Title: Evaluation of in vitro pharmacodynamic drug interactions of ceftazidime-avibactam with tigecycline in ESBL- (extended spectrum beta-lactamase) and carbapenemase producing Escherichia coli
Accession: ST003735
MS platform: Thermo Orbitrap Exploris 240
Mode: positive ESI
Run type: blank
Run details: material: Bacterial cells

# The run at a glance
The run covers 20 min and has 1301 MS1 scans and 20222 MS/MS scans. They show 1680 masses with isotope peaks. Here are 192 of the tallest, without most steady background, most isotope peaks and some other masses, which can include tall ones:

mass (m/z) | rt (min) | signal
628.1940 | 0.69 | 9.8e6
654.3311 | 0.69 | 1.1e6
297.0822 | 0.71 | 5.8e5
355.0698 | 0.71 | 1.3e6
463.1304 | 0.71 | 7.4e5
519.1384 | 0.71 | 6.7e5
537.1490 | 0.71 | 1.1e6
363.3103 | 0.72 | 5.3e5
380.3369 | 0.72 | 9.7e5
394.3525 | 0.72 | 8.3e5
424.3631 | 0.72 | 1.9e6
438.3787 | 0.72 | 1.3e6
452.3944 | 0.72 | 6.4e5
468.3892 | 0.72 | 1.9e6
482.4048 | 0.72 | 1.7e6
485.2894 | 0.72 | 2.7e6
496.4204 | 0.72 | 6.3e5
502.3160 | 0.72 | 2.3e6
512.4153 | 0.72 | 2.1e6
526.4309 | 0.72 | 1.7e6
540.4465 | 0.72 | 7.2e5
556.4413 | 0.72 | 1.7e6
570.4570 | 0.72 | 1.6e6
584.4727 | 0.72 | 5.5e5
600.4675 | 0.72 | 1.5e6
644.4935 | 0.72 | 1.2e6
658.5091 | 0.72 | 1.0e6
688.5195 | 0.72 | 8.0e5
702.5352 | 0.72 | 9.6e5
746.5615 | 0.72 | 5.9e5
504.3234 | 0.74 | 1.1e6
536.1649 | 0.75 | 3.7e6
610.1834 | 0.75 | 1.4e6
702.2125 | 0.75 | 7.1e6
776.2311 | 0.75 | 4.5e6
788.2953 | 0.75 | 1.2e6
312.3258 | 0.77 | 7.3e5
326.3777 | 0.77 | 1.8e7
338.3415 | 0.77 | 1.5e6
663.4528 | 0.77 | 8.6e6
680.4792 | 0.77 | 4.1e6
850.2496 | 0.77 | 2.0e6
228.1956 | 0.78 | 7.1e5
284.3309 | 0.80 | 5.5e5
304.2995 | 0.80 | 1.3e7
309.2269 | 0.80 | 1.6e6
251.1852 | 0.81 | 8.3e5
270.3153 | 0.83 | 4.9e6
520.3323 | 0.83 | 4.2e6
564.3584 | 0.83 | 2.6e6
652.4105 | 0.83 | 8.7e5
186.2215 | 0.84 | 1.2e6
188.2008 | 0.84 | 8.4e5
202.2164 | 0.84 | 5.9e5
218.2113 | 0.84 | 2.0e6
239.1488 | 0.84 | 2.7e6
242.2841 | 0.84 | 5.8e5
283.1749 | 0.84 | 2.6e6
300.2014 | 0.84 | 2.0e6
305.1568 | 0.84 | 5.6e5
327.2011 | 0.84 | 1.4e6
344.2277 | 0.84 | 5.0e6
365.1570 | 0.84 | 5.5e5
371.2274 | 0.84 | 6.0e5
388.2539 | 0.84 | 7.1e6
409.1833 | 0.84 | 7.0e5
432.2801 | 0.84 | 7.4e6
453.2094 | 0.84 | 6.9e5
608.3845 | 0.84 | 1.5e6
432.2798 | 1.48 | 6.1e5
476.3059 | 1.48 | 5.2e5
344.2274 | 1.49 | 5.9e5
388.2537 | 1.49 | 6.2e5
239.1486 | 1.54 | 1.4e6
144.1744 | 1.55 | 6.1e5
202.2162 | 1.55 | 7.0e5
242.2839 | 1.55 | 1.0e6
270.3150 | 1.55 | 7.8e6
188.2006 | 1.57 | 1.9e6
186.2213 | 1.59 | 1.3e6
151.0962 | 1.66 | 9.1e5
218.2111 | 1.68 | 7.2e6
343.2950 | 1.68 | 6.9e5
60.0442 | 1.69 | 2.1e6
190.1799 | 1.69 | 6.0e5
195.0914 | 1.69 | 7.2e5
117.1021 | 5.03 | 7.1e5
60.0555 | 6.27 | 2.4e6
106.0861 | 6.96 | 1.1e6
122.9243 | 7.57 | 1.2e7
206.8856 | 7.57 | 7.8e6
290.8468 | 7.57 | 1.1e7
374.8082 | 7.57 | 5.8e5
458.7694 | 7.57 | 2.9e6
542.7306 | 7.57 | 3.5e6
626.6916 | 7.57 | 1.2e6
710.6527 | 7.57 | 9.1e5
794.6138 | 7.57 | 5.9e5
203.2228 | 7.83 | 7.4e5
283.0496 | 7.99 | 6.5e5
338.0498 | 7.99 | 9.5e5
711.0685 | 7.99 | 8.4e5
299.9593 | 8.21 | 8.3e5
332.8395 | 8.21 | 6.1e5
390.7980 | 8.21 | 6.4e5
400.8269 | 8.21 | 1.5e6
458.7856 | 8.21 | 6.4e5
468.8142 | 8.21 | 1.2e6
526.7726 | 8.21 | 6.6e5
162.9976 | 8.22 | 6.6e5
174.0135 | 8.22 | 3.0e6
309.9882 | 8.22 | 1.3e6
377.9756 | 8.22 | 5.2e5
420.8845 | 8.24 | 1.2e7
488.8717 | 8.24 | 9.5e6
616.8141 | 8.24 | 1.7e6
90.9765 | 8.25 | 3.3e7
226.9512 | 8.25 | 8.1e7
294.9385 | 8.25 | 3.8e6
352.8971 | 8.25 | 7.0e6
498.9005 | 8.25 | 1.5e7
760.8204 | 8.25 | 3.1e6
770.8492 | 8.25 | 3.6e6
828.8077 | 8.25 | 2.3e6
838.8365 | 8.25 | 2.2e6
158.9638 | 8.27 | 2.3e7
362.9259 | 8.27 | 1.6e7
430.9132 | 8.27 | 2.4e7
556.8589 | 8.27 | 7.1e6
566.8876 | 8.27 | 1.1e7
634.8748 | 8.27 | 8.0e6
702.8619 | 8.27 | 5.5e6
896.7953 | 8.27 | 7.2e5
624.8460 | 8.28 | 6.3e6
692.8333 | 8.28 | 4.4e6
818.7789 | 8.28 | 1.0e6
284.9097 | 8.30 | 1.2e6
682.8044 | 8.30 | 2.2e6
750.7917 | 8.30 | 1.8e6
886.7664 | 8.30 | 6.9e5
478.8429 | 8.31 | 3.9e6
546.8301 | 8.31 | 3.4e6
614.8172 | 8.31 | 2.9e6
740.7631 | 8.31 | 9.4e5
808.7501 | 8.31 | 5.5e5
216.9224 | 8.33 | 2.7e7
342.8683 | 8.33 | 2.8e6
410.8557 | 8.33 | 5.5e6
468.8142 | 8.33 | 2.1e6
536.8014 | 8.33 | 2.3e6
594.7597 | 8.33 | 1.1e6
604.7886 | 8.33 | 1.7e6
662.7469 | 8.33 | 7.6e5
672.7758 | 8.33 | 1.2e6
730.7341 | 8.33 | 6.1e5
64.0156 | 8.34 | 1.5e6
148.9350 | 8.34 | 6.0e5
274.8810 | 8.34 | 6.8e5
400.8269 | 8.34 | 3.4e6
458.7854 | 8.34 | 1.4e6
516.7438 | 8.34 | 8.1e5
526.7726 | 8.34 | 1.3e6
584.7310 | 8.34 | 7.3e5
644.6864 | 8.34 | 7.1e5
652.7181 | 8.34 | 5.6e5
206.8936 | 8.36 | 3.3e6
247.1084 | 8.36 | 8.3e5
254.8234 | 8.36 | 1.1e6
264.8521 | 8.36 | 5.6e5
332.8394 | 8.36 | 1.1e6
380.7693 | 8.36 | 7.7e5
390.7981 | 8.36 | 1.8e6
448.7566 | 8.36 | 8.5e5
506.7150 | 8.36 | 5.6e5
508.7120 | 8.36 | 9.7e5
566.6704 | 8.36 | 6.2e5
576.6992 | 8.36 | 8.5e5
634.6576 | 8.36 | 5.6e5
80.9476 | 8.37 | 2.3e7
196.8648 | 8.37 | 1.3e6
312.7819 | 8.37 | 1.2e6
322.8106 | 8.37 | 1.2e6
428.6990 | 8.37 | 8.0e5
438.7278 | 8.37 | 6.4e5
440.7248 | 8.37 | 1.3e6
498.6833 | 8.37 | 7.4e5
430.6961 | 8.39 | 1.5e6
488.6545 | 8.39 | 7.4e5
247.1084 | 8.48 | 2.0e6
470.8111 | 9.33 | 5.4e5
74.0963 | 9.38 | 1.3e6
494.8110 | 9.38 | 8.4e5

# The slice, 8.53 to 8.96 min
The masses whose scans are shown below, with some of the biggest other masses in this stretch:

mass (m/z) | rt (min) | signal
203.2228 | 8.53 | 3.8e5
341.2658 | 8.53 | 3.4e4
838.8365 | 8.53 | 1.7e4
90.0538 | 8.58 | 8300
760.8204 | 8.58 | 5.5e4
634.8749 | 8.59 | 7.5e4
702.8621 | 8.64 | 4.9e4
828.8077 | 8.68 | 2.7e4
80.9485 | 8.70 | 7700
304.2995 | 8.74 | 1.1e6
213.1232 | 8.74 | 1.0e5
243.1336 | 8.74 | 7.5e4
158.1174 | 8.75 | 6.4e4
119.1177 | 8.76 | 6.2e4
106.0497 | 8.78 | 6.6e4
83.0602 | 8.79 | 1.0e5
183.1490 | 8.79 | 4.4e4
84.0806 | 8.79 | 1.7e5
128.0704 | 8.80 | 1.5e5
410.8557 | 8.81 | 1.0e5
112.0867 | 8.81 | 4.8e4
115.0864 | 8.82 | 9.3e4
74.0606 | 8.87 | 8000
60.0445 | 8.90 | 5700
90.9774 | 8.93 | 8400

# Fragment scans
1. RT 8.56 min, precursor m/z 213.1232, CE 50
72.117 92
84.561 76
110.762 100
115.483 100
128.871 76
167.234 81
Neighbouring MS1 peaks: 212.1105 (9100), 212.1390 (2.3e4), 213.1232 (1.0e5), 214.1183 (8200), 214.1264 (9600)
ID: Composition C10H17N2O3+; not identified further. This scan alone may not settle the call. Much of the strong signal is not assigned to this ion.

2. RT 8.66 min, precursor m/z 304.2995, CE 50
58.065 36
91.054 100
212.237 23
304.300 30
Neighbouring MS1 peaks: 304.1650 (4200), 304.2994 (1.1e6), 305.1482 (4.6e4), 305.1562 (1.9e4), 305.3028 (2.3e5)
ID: [M]+ of C21H38N: Benzododecinium, CCCCCCCCCCCC[N+](C)(C)Cc1ccccc1, or an isomer much like it. Estimated probability 0.97. Likely class: Benzene and substituted derivatives.
Peaks: 58.065 C3H8N+; 91.054 C7H7+; 212.237 C14H30N+ (C7H8 lost); 304.300 C21H38N+ (precursor)

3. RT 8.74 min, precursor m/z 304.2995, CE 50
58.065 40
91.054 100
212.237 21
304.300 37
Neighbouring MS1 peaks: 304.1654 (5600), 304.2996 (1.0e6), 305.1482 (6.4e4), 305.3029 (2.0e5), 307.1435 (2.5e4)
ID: [M]+ of C21H38N: Benzododecinium, CCCCCCCCCCCC[N+](C)(C)Cc1ccccc1, or an isomer much like it. Estimated probability 0.97. Likely class: Benzene and substituted derivatives.
Peaks: 58.065 C3H8N+; 91.054 C7H7+; 212.237 C14H30N+ (C7H8 lost); 304.300 C21H38N+ (precursor)

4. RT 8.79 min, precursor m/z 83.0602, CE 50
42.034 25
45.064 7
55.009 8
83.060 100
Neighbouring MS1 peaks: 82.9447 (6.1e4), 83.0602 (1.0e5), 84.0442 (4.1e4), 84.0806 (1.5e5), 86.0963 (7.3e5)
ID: Composition C4H7N2+; not identified further. Estimated probability 0.98.
Peaks: 42.034 C2H4N+ (C2H3N lost); 83.060 C4H7N2+ (precursor)

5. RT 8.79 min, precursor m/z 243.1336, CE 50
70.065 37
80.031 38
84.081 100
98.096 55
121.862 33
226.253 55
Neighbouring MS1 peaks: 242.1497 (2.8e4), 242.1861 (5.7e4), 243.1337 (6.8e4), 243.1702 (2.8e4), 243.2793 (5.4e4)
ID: Composition C11H19N2O4+; not identified further. Estimated probability 0.98.
Peaks: 70.065 C4H8N+; 84.081 C5H10N+; 98.096 C6H12N+

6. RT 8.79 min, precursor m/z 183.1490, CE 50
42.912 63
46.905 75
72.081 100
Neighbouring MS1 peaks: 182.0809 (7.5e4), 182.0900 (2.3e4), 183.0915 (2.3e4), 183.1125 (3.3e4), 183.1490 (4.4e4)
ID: Best ion formula, uncertain: C10H19N2O+. The spectrum may be mixed.

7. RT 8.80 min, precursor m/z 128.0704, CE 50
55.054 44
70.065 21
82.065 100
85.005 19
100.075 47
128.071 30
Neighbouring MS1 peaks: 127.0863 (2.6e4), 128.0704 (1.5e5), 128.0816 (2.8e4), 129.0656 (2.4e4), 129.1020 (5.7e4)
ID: C6H10NO2+; most likely C6H9NO2 as [M+H]+. No structure assigned. Estimated probability 0.74.
Peaks: 55.054 C4H7+ (C2H3NO2 lost); 70.065 C4H8N+ (C2H2O2 lost); 82.065 C5H8N+ (CH2O2 lost); 100.075 C5H10NO+ (CO lost); 128.071 C6H10NO2+ (precursor)

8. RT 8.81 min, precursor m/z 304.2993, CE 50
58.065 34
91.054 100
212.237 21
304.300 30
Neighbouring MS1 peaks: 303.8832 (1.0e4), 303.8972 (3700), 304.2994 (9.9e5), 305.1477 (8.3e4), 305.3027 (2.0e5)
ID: [M]+ of C21H38N: Benzododecinium, CCCCCCCCCCCC[N+](C)(C)Cc1ccccc1, or an isomer much like it. Estimated probability 0.97. Likely class: Benzene and substituted derivatives.
Peaks: 58.065 C3H8N+; 91.054 C7H7+; 212.237 C14H30N+ (C7H8 lost); 304.300 C21H38N+ (precursor)

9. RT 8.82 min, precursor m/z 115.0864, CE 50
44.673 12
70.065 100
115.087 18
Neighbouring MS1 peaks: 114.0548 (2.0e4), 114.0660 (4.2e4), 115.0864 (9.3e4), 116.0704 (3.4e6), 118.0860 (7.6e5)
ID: Composition C5H11N2O+; not identified further. Estimated probability 0.98. Likely class: Carboxylic acids and derivatives. This scan alone may not settle the call.
Peaks: 70.065 C4H8N+ (CH3NO lost); 115.087 C5H11N2O+ (precursor)

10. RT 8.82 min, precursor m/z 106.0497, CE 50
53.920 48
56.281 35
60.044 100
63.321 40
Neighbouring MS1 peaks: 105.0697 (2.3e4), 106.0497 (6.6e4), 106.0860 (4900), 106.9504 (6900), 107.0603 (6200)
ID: Composition C3H8NO3+; not identified further. This scan alone may not settle the call. Much of the strong signal is not assigned to this ion.

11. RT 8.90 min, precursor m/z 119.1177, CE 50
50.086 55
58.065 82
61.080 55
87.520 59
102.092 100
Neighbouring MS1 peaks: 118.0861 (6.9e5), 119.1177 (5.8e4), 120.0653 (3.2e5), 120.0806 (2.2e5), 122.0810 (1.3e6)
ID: C5H15N2O+; most likely C5H14N2O as [M+H]+. No structure assigned. Estimated probability 0.76.
Structure candidates for C5H14N2O [M+H]+, most likely first: 3-[aminomethyl(methyl)amino]propan-1-ol, CN(CN)CCCO, p=9%; 1-(1-aminoethylamino)propan-2-ol, CC(O)CNC(C)N, p=4%; CCN(O)C(C)(C)N, p=3%; other, p=84%
Peaks: 58.065 C3H8N+ (C2H7NO lost); 102.092 C5H12NO+ (NH3 lost)

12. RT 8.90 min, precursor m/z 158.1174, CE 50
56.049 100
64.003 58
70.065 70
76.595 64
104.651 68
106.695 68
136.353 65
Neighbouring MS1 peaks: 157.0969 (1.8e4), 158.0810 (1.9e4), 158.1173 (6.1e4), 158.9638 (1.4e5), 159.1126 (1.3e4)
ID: C8H16NO2+; most likely C8H15NO2 as [M+H]+. No structure assigned. Much of the strong signal is not assigned to this ion.

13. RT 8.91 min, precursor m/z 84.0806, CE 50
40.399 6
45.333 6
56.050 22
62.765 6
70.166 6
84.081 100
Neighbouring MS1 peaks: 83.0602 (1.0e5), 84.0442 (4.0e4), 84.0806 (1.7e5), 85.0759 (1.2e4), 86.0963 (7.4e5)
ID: Composition C5H10N+; not identified further. This scan alone may not settle the call.

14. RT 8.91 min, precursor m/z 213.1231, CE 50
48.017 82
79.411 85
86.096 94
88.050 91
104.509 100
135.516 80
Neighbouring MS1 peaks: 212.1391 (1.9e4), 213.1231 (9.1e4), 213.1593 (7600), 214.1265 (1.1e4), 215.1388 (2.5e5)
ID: Composition C10H17N2O3+; not identified further. This scan alone may not settle the call. Much of the strong signal is not assigned to this ion.

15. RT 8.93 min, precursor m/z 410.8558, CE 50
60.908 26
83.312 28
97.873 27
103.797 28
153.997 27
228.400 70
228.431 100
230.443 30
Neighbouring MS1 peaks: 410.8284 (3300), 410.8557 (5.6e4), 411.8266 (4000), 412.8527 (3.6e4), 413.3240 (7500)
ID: Likely salt cluster ion: C4O4Cl2F6Na5+. This scan alone may not settle the call. Estimated probability 0.86.

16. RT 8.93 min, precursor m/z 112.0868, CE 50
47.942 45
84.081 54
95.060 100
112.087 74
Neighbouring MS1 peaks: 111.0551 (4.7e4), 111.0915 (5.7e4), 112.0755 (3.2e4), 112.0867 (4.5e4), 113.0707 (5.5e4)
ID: C5H10N3+; most likely C5H9N3 as [M+H]+. No structure assigned. Estimated probability 0.78. The spectrum may be mixed.
Structure candidates for C5H9N3 [M+H]+, most likely first: Betazole, NCCc1ccn[nH]1, p=26%; other, p=74%
Peaks: 95.060 C5H7N2+ (NH3 lost); 112.087 C5H10N3+ (precursor)

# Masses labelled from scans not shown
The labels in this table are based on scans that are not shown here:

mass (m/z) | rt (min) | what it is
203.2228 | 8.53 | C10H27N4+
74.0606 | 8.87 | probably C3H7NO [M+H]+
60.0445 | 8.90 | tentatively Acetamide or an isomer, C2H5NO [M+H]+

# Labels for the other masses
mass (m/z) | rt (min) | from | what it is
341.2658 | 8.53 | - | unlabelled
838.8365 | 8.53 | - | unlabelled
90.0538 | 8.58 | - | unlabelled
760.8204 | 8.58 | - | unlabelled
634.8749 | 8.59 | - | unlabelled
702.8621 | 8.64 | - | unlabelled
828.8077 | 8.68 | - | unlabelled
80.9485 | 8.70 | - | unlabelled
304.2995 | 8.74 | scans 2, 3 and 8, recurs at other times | Benzododecinium or an isomer, C21H38N [M]+, usually a lab contaminant (perhaps background, or a peak's tail)
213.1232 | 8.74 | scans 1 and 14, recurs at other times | probably C10H17N2O3+ (the spectrum may be mixed) (perhaps background, or a peak's tail)
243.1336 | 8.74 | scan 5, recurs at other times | C11H19N2O4+ (perhaps background, or a peak's tail)
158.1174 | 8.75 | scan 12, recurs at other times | probably C8H15NO2 [M+H]+ (the spectrum may be mixed) (perhaps background, or a peak's tail)
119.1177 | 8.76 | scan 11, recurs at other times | probably C5H14N2O [M+H]+ (perhaps background, or a peak's tail)
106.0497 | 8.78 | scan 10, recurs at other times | probably C3H8NO3+ (the spectrum may be mixed) (perhaps background, or a peak's tail)
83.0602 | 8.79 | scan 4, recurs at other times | C4H7N2+ (perhaps background, or a peak's tail)
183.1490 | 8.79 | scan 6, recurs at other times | tentatively C10H19N2O+ (the spectrum may be mixed) (perhaps background, or a peak's tail)
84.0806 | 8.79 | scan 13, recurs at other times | probably C5H10N+ (perhaps background, or a peak's tail)
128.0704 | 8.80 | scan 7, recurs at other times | probably C6H9NO2 [M+H]+ (perhaps background, or a peak's tail)
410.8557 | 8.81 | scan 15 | probably a salt cluster ion
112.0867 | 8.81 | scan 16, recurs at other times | probably C5H9N3 [M+H]+ (the spectrum may be mixed) (perhaps background, or a peak's tail)
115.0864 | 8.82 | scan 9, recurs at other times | probably C5H11N2O+ (perhaps background, or a peak's tail)
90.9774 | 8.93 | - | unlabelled